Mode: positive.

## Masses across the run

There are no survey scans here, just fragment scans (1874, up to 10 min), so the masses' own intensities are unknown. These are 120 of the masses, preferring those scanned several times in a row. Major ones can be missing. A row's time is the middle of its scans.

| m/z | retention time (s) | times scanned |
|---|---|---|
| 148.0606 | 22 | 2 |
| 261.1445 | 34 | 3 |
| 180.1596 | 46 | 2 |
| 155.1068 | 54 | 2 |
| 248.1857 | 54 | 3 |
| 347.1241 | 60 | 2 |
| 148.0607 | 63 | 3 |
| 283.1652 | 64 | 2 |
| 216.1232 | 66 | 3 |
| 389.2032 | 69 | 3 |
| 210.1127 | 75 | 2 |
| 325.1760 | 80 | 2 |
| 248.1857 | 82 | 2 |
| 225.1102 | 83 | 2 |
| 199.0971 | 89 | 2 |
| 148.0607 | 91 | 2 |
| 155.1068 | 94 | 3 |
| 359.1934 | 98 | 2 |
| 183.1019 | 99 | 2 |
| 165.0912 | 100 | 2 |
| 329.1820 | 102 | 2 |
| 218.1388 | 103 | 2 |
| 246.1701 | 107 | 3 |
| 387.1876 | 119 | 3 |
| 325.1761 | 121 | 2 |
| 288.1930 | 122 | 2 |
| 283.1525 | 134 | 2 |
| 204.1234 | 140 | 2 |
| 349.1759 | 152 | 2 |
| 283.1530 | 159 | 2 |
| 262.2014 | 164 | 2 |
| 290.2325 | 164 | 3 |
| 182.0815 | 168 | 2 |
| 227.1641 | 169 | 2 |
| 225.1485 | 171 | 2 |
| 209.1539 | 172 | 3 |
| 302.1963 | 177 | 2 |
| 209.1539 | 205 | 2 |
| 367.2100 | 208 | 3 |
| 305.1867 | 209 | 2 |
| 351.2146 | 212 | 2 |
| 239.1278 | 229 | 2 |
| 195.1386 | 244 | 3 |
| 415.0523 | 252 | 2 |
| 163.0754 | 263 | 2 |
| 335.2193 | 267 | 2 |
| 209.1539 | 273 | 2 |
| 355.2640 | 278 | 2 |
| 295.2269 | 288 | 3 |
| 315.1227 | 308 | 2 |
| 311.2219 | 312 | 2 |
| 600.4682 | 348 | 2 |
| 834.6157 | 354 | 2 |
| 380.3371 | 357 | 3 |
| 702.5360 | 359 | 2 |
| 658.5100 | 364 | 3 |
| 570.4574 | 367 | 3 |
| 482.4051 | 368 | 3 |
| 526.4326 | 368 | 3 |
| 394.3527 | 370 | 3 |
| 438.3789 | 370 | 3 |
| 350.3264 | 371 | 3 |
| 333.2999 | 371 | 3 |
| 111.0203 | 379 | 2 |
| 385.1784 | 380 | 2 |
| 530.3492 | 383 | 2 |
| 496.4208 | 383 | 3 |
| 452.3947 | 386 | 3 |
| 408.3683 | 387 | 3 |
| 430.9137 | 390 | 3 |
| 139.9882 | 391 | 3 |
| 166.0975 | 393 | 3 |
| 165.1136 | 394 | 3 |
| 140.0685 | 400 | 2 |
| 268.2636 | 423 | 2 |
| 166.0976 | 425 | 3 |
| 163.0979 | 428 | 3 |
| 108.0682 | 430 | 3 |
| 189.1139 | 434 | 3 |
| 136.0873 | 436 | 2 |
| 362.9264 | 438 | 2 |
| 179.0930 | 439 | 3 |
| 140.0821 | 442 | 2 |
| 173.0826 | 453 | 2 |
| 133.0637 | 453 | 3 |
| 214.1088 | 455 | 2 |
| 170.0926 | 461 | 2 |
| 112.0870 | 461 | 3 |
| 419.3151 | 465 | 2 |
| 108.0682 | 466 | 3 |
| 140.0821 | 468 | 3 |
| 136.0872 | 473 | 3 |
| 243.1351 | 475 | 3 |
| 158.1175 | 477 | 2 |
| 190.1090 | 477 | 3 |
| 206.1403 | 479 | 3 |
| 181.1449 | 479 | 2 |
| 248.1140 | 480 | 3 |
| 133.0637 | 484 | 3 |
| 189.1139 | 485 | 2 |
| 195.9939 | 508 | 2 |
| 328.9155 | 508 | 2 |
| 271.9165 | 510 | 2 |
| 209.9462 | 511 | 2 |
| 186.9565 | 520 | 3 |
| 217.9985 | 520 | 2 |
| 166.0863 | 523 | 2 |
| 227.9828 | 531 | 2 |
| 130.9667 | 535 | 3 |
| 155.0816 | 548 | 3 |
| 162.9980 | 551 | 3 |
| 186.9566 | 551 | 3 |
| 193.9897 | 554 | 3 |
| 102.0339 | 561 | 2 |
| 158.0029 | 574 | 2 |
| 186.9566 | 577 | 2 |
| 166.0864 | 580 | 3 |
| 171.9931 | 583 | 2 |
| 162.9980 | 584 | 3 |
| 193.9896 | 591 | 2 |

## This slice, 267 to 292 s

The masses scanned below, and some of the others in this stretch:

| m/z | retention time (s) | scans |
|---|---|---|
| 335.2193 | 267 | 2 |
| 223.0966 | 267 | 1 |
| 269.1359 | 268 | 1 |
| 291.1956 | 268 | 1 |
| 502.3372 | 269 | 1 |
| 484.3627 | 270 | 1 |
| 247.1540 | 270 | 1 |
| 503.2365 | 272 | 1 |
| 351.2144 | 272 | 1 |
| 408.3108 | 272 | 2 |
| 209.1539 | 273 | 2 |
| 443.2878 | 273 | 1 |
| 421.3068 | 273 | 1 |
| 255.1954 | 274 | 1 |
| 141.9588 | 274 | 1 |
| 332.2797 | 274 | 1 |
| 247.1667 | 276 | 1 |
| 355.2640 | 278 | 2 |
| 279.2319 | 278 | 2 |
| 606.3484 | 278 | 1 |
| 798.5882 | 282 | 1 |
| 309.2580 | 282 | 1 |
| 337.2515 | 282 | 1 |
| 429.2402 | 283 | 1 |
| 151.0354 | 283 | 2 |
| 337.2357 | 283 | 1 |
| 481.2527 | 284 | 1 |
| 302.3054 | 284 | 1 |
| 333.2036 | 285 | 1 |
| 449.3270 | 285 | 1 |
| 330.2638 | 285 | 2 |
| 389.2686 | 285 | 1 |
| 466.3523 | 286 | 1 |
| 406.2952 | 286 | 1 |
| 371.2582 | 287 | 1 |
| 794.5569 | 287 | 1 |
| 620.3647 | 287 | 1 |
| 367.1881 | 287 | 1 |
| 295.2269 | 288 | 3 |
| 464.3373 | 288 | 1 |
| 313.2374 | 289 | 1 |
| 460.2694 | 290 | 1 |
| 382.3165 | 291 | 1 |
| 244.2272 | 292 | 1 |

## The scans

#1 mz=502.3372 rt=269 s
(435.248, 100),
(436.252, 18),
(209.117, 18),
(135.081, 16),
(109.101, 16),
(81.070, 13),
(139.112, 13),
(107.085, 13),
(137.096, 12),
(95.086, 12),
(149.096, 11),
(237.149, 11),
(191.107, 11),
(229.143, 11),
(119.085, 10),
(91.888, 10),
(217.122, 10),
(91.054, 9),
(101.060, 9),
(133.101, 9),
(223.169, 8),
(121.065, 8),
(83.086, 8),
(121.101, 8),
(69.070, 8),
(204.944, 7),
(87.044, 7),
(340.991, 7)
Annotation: Fragments with one fitting formula: 149.096 C10H13O+, 139.112 C9H15O+, 137.096 C9H13O+, 135.081 C9H11O+, 133.101 C10H13+, 121.101 C9H13+, 121.065 C8H9O+, 119.085 C9H11+, 109.101 C8H13+, 107.085 C8H11+, 101.060 C5H9O2+, 95.086 C7H11+, 91.054 C7H7+, 87.044 C4H7O2+, 83.086 C6H11+, 81.070 C6H9+, 69.070 C5H9+.

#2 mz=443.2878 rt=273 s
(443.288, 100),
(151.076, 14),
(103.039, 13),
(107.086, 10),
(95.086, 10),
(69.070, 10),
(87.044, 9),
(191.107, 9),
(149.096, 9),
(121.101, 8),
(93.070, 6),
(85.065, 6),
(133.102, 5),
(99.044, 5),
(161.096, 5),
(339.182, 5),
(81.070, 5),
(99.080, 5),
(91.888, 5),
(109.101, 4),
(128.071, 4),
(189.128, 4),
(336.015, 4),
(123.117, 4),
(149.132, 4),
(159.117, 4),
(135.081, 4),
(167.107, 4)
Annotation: Likely formula C24H40N2O4 ([M+Na]+, ion C24H40N2NaO4+). Another ion of the same compound would help confirm this. Estimated probability 0.77.
Assigned peaks: m/z 443.288 C24H40N2NaO4+ precursor; m/z 191.107 C12H15O2+; m/z 189.128 C13H17O+; m/z 167.107 C10H15O2+; m/z 161.096 C11H13O+; m/z 159.117 C12H15+; m/z 151.076 C9H11O2+; m/z 149.132 C11H17+; m/z 149.096 C10H13O+; m/z 135.081 C9H11O+; m/z 133.102 C10H13+; m/z 128.071 C6H10NO2+; m/z 123.117 C9H15+; m/z 121.101 C9H13+; m/z 109.101 C8H13+; m/z 107.086 C8H11+; m/z 103.039 C4H7O3+; m/z 99.080 C6H11O+; m/z 99.044 C5H7O2+; m/z 95.086 C7H11+; m/z 93.070 C7H9+; m/z 87.044 C4H7O2+; m/z 85.065 C5H9O+; m/z 81.070 C6H9+; m/z 69.070 C5H9+

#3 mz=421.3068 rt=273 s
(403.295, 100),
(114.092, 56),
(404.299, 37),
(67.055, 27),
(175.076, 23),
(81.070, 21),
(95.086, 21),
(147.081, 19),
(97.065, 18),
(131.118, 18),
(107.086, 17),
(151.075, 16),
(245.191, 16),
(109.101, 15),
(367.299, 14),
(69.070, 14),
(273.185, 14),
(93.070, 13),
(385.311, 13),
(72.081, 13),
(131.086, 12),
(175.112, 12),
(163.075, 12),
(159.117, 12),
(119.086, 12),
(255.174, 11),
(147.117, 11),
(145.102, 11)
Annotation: Appears at about the same time as scan 2, and together they fit one molecule, C24H40N2O4, as [M+Na]+ there and [M+H]+ here. That would make the ion C24H41N2O4+.
Assigned peaks: m/z 403.295 C24H39N2O3+; m/z 273.185 C18H25O2+; m/z 245.191 C17H25O+; m/z 175.112 C12H15O+; m/z 175.076 C11H11O2+; m/z 163.075 C10H11O2+; m/z 159.117 C12H15+; m/z 151.075 C9H11O2+; m/z 147.117 C11H15+; m/z 147.081 C10H11O+; m/z 145.102 C11H13+; m/z 131.118 C6H15N2O+; m/z 131.086 C10H11+; m/z 119.086 C9H11+; m/z 114.092 C6H12NO+; m/z 109.101 C8H13+; m/z 107.086 C8H11+; m/z 97.065 C6H9O+; m/z 95.086 C7H11+; m/z 93.070 C7H9+; m/z 81.070 C6H9+; m/z 72.081 C4H10N+; m/z 69.070 C5H9+; m/z 67.055 C5H7+

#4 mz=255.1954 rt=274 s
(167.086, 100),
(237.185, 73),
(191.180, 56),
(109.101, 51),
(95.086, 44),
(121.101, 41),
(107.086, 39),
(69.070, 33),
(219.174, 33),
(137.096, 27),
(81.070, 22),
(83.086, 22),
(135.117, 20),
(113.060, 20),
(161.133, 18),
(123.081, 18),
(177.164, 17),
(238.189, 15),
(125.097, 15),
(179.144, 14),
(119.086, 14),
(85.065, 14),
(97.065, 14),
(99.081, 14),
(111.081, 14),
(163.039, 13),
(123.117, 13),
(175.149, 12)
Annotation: Likely formula C15H26O3 ([M+H]+, ion C15H27O3+). Estimated probability 0.89.
Assigned peaks: m/z 237.185 C15H25O2+; m/z 219.174 C15H23O+; m/z 191.180 C14H23+; m/z 179.144 C12H19O+; m/z 177.164 C13H21+; m/z 175.149 C13H19+; m/z 161.133 C12H17+; m/z 137.096 C9H13O+; m/z 135.117 C10H15+; m/z 125.097 C8H13O+; m/z 123.117 C9H15+; m/z 123.081 C8H11O+; m/z 121.101 C9H13+; m/z 119.086 C9H11+; m/z 113.060 C6H9O2+; m/z 111.081 C7H11O+; m/z 109.101 C8H13+; m/z 107.086 C8H11+; m/z 99.081 C6H11O+; m/z 97.065 C6H9O+; m/z 95.086 C7H11+; m/z 85.065 C5H9O+; m/z 83.086 C6H11+; m/z 81.070 C6H9+; m/z 69.070 C5H9+

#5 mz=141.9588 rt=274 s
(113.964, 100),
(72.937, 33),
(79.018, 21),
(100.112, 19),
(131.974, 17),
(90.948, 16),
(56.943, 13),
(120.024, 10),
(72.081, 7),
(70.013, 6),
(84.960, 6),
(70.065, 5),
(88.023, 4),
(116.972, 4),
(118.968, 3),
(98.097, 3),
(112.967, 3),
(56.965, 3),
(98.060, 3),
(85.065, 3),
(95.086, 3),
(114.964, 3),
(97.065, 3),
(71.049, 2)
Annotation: Reads as inorganic or metal-containing ion. Estimated probability 0.80.

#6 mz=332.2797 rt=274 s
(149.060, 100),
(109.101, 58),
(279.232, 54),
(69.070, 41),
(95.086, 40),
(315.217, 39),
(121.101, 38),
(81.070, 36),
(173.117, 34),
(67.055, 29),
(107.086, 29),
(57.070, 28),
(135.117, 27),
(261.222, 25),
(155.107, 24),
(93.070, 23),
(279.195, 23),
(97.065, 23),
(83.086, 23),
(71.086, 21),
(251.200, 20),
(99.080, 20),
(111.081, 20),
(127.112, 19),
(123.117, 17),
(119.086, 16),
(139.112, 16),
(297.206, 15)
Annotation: Ion formula probably C18H38NO4+. Estimated probability 0.57.
Assigned peaks: m/z 279.232 C18H31O2+; m/z 261.222 C18H29O+; m/z 251.200 C16H27O2+; m/z 173.117 C9H17O3+; m/z 155.107 C9H15O2+; m/z 139.112 C9H15O+; m/z 135.117 C10H15+; m/z 127.112 C8H15O+; m/z 123.117 C9H15+; m/z 121.101 C9H13+; m/z 119.086 C9H11+; m/z 111.081 C7H11O+; m/z 109.101 C8H13+; m/z 107.086 C8H11+; m/z 99.080 C6H11O+; m/z 97.065 C6H9O+; m/z 95.086 C7H11+; m/z 93.070 C7H9+; m/z 83.086 C6H11+; m/z 81.070 C6H9+; m/z 71.086 C5H11+; m/z 69.070 C5H9+; m/z 67.055 C5H7+; m/z 57.070 C4H9+

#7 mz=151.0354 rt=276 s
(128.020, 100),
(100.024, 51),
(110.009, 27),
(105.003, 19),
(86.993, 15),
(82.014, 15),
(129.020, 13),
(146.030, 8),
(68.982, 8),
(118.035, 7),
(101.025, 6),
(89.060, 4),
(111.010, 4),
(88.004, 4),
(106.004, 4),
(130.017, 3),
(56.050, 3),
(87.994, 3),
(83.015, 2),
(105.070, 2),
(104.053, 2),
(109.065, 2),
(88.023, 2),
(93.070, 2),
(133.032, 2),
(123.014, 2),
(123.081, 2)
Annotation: Probably not a sample metabolite as such: magnesium adduct ion, MgC5H7N2O2+. Estimated probability 0.79.

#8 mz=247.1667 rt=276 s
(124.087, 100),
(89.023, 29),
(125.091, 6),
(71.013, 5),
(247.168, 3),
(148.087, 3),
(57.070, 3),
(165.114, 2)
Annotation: The ion is C14H24NaO2+. Another ion of the same compound would help confirm this.

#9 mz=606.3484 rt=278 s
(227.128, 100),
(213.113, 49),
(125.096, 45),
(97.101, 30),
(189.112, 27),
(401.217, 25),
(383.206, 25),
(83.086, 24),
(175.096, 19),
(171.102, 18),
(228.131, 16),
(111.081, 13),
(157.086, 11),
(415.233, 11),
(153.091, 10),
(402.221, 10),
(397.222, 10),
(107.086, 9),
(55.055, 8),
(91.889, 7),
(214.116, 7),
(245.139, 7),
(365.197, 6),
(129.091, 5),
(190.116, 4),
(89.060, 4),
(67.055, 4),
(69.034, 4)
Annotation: Ion formula probably C29H52NO12+.
Assigned peaks: m/z 415.233 C21H35O8+; m/z 401.217 C20H33O8+; m/z 397.222 C21H33O7+; m/z 383.206 C20H31O7+; m/z 245.139 C12H21O5+; m/z 227.128 C12H19O4+; m/z 213.113 C11H17O4+; m/z 189.112 C9H17O4+; m/z 175.096 C8H15O4+; m/z 171.102 C9H15O3+; m/z 157.086 C8H13O3+; m/z 153.091 C9H13O2+; m/z 129.091 C7H13O2+; m/z 125.096 C8H13O+; m/z 111.081 C7H11O+; m/z 107.086 C8H11+; m/z 97.101 C7H13+; m/z 89.060 C4H9O2+; m/z 83.086 C6H11+; m/z 69.034 C4H5O+; m/z 67.055 C5H7+; m/z 55.055 C4H7+

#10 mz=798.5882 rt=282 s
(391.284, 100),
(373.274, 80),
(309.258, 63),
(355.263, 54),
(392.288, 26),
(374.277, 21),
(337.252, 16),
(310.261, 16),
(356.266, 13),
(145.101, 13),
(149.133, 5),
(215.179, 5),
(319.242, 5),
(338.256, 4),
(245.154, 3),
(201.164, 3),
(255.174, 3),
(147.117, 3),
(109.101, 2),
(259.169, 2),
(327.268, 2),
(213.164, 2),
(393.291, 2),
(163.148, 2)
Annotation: Likely 12-Ketolithocholic acid, CC(CCC(=O)O)C1CCC2C3CCC4CC(O)CCC4(C)C3CC(=O)C12C or a close isomer (C24H38O4, [2M+NH4]+). Estimated probability 0.77. Class: Steroids and steroid derivatives. Another ion of the same compound would help confirm this.
Assigned peaks: m/z 391.284 C24H39O4+; m/z 373.274 C24H37O3+; m/z 355.263 C24H35O2+; m/z 337.252 C24H33O+; m/z 319.242 C24H31+; m/z 309.258 C23H33+; m/z 215.179 C16H23+; m/z 149.133 C11H17+; m/z 145.101 C11H13+

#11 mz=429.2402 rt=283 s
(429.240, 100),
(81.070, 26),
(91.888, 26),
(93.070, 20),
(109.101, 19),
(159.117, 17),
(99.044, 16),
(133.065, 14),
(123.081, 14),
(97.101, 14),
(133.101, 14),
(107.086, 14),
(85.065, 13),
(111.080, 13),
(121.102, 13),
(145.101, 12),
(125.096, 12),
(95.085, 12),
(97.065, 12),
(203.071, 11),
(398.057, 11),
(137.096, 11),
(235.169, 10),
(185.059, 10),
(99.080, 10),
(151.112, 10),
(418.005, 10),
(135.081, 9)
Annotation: Ion formula probably C24H38KO4+. Estimated probability 0.82.
Assigned peaks: m/z 429.240 C24H38KO4+ precursor; m/z 235.169 C15H23O2+; m/z 203.071 C12H11O3+; m/z 185.059 C12H9O2+; m/z 159.117 C12H15+; m/z 151.112 C10H15O+; m/z 145.101 C11H13+; m/z 137.096 C9H13O+; m/z 135.081 C9H11O+; m/z 133.101 C10H13+; m/z 133.065 C9H9O+; m/z 125.096 C8H13O+; m/z 123.081 C8H11O+; m/z 121.102 C9H13+; m/z 111.080 C7H11O+; m/z 109.101 C8H13+; m/z 107.086 C8H11+; m/z 99.080 C6H11O+; m/z 99.044 C5H7O2+; m/z 97.101 C7H13+; m/z 97.065 C6H9O+; m/z 95.085 C7H11+; m/z 93.070 C7H9+; m/z 85.065 C5H9O+; m/z 81.070 C6H9+

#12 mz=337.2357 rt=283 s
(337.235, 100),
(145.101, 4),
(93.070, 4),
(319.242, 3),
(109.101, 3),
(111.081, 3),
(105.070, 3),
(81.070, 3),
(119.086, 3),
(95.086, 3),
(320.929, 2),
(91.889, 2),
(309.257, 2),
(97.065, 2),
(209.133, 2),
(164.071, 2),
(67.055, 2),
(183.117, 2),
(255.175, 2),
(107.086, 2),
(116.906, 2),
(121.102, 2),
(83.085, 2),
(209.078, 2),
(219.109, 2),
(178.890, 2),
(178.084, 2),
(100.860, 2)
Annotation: Ion formula probably C18H34NaO4+. A better scan would help confirm this. Estimated probability 0.78.
Assigned peaks: m/z 337.235 C18H34NaO4+ precursor; m/z 209.078 C9H14NaO4+; m/z 145.101 C11H13+; m/z 121.102 C9H13+; m/z 119.086 C9H11+; m/z 111.081 C7H11O+; m/z 109.101 C8H13+; m/z 107.086 C8H11+; m/z 105.070 C8H9+; m/z 97.065 C6H9O+; m/z 95.086 C7H11+; m/z 93.070 C7H9+; m/z 83.085 C6H11+; m/z 81.070 C6H9+; m/z 67.055 C5H7+

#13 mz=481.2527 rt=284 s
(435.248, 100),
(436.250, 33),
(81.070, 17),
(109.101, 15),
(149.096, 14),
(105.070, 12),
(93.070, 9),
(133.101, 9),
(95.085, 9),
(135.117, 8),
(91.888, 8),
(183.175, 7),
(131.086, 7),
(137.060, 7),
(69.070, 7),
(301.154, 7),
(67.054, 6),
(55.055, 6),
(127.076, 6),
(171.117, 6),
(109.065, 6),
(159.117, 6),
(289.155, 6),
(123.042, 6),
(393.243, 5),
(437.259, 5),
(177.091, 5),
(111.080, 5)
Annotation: Losses from the precursor: CH2O2 to 435.248. Fragments with one fitting formula: 171.117 C13H15+, 159.117 C12H15+, 149.096 C10H13O+, 137.060 C8H9O2+, 135.117 C10H15+, 133.101 C10H13+, 131.086 C10H11+, 127.076 C7H11O2+, 111.080 C7H11O+, 109.101 C8H13+, 109.065 C7H9O+, 105.070 C8H9+, 95.085 C7H11+, 93.070 C7H9+, 81.070 C6H9+, 69.070 C5H9+, 67.054 C5H7+, 55.055 C4H7+.

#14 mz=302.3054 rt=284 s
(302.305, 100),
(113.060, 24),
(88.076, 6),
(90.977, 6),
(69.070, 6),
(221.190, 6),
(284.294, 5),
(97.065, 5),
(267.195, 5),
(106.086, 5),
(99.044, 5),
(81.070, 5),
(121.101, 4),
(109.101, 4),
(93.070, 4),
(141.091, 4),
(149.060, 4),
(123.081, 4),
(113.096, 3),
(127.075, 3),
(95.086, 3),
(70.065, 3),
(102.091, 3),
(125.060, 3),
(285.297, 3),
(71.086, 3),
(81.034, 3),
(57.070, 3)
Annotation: The ion is C18H40NO2+.

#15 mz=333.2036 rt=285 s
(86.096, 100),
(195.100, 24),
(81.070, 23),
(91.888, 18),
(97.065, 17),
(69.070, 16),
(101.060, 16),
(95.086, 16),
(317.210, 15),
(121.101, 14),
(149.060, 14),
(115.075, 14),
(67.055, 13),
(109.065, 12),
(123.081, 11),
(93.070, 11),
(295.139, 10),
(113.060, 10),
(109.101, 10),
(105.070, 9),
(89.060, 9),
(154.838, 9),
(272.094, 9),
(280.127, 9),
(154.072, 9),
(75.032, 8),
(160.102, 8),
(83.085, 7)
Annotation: Fragments with one fitting formula: 123.081 C8H11O+, 121.101 C9H13+, 115.075 C6H11O2+, 113.060 C6H9O2+, 109.101 C8H13+, 109.065 C7H9O+, 105.070 C8H9+, 101.060 C5H9O2+, 97.065 C6H9O+, 95.086 C7H11+, 93.070 C7H9+, 89.060 C4H9O2+, 86.096 C5H12N+, 83.085 C6H11+, 81.070 C6H9+, 69.070 C5H9+, 67.055 C5H7+. Possible markers: 86.096 (leucine or isoleucine immonium).

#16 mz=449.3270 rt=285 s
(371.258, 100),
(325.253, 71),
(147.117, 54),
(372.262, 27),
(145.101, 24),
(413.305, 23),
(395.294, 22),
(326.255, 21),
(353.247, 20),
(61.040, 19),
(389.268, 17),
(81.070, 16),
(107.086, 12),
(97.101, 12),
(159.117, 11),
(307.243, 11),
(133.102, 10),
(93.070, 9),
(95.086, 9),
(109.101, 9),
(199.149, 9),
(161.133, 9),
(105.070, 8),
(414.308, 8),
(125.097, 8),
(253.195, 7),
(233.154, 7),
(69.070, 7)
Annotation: Ion formula probably C27H45O5+. Estimated probability 0.56.
Assigned peaks: m/z 413.305 C27H41O3+; m/z 395.294 C27H39O2+; m/z 389.268 C24H37O4+; m/z 371.258 C24H35O3+; m/z 353.247 C24H33O2+; m/z 233.154 C15H21O2+; m/z 199.149 C15H19+; m/z 161.133 C12H17+; m/z 159.117 C12H15+; m/z 147.117 C11H15+; m/z 145.101 C11H13+; m/z 133.102 C10H13+; m/z 125.097 C8H13O+; m/z 109.101 C8H13+; m/z 107.086 C8H11+; m/z 105.070 C8H9+; m/z 97.101 C7H13+; m/z 95.086 C7H11+; m/z 93.070 C7H9+; m/z 81.070 C6H9+; m/z 69.070 C5H9+

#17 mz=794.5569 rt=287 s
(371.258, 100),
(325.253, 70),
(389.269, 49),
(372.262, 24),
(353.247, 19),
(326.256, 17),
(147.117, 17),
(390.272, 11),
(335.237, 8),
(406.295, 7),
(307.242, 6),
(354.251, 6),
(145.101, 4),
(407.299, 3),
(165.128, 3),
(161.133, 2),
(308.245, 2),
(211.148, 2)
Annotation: [2M+NH4]+ of C24H36O4; best candidate, uncertain: 3,12-Diketocholanic acid, CC(CCC(=O)O)C1CCC2C3CCC4CC(=O)CCC4(C)C3CC(=O)C12C. Estimated probability 0.55. Class: Steroids and steroid derivatives. Another ion of the same compound would help confirm this.
Assigned peaks: m/z 406.295 C24H40NO4+; m/z 389.269 C24H37O4+; m/z 371.258 C24H35O3+; m/z 353.247 C24H33O2+; m/z 335.237 C24H31O+; m/z 325.253 C23H33O+; m/z 307.242 C23H31+; m/z 147.117 C11H15+; m/z 145.101 C11H13+

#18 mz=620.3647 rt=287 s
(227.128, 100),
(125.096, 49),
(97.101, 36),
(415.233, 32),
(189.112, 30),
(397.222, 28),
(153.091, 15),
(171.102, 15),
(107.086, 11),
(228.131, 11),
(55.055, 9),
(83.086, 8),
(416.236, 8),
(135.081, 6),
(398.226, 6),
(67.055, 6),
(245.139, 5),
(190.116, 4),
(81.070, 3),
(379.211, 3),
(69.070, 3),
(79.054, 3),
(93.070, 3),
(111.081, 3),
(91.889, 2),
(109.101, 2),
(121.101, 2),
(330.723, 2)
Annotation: Ion formula probably C30H54NO12+.
Assigned peaks: m/z 415.233 C21H35O8+; m/z 397.222 C21H33O7+; m/z 245.139 C12H21O5+; m/z 227.128 C12H19O4+; m/z 189.112 C9H17O4+; m/z 171.102 C9H15O3+; m/z 153.091 C9H13O2+; m/z 135.081 C9H11O+; m/z 125.096 C8H13O+; m/z 107.086 C8H11+; m/z 97.101 C7H13+; m/z 83.086 C6H11+; m/z 67.055 C5H7+; m/z 55.055 C4H7+

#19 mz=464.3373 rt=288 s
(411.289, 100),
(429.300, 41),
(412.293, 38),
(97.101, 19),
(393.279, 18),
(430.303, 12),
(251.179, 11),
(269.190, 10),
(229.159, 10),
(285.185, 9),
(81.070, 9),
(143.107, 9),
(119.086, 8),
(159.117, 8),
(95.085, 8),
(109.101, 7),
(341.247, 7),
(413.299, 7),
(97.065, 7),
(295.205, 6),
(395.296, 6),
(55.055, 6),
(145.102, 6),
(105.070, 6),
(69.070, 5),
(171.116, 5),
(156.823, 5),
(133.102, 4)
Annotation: Likely formula C27H42O5 ([M+NH4]+, ion C27H46NO5+). Estimated probability 0.84. Class: Steroids and steroid derivatives.
Assigned peaks: m/z 429.300 C27H41O4+; m/z 411.289 C27H39O3+; m/z 393.279 C27H37O2+; m/z 251.179 C19H23+; m/z 229.159 C16H21O+; m/z 171.116 C13H15+; m/z 159.117 C12H15+; m/z 145.102 C11H13+; m/z 143.107 C8H15O2+; m/z 133.102 C10H13+; m/z 119.086 C9H11+; m/z 109.101 C8H13+; m/z 105.070 C8H9+; m/z 97.101 C7H13+; m/z 97.065 C6H9O+; m/z 95.085 C7H11+; m/z 81.070 C6H9+; m/z 69.070 C5H9+; m/z 55.055 C4H7+

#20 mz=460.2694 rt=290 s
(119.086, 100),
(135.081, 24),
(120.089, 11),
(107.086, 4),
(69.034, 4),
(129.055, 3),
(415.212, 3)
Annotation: The ion is C26H38NO6+. A better scan would help confirm this. Estimated probability 0.95.
Assigned peaks: m/z 135.081 C9H11O+; m/z 119.086 C9H11+; m/z 107.086 C8H11+

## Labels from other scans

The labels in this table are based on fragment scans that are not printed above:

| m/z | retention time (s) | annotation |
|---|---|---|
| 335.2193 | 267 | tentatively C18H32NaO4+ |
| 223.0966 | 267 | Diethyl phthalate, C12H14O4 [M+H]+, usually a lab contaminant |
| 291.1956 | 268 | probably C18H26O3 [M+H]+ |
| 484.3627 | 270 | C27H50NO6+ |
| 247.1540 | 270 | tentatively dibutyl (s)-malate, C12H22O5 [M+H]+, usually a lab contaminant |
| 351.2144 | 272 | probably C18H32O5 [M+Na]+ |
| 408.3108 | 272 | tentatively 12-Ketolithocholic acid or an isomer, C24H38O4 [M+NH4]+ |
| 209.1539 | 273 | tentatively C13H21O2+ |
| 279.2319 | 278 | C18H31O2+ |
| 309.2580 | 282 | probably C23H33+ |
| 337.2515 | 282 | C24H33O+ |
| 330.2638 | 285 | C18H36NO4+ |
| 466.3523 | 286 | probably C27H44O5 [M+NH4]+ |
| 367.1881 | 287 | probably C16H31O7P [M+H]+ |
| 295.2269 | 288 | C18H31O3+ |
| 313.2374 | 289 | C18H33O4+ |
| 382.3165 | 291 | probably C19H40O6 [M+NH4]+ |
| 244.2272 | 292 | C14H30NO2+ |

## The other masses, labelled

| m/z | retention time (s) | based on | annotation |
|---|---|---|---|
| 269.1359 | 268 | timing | probably [M+Na]+ of the molecule that gives 247.1540 (tentatively dibutyl (s)-malate), usually a lab contaminant |
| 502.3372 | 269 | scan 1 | not assigned |
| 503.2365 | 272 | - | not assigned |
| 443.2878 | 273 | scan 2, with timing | probably [M+Na]+ of the molecule that gives 421.3068 (C24H40N2O4) |
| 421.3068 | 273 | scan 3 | probably C24H40N2O4 [M+H]+ |
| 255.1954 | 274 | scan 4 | probably C15H26O3 [M+H]+ |
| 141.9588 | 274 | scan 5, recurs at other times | probably an inorganic or metal-containing ion (perhaps background, or a peak's tail) |
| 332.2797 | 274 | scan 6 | tentatively C18H38NO4+ |
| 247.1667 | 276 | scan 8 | probably C14H24NaO2+ |
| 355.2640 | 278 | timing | probably [M+H-2H2O]+ of the molecule that gives 798.5882 (likely 12-Ketolithocholic acid or an isomer) |
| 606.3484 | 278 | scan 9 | tentatively C29H52NO12+ |
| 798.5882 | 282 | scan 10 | likely 12-Ketolithocholic acid or an isomer, C24H38O4 [2M+NH4]+ |
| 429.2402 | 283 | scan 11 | tentatively C24H38KO4+ |
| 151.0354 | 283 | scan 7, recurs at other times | probably a magnesium adduct ion (perhaps background, or a peak's tail) |
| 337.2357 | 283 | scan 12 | tentatively C18H34NaO4+ |
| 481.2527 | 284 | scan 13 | not assigned |
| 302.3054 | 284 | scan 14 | probably C18H40NO2+ |
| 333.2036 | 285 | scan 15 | not assigned |
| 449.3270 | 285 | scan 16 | tentatively C27H45O5+ |
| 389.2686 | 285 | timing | probably [M+H]+ of the molecule that gives 794.5569 (tentatively 3,12-Diketocholanic acid) |
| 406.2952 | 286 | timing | probably [M+NH4]+ of the molecule that gives 794.5569 (tentatively 3,12-Diketocholanic acid) |
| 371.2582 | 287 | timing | probably [M+H-H2O]+ of the molecule that gives 794.5569 (tentatively 3,12-Diketocholanic acid) |
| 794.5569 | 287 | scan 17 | tentatively 3,12-Diketocholanic acid, C24H36O4 [2M+NH4]+ |
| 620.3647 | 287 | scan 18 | tentatively C30H54NO12+ |
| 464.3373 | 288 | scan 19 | probably C27H42O5 [M+NH4]+ |
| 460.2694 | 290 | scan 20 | probably C26H38NO6+ |

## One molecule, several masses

- At 270 s, 2 masses probably come from one molecule, tentatively dibutyl (s)-malate (C12H22O5), usually a lab contaminant: 247.1540 [M+H]+ and 269.1359 [M+Na]+.
- At 273 s, 2 masses probably come from one molecule, C24H40N2O4: 421.3068 [M+H]+ and 443.2878 [M+Na]+.
- At 282 s, 2 masses probably come from one molecule, likely 12-Ketolithocholic acid or an isomer (C24H38O4): 798.5882 [2M+NH4]+ and 355.2640 [M+H-2H2O]+.
- At 287 s, 4 masses probably come from one molecule, tentatively 3,12-Diketocholanic acid (C24H36O4): 794.5569 [2M+NH4]+, 389.2686 [M+H]+, 406.2952 [M+NH4]+ and 371.2582 [M+H-H2O]+.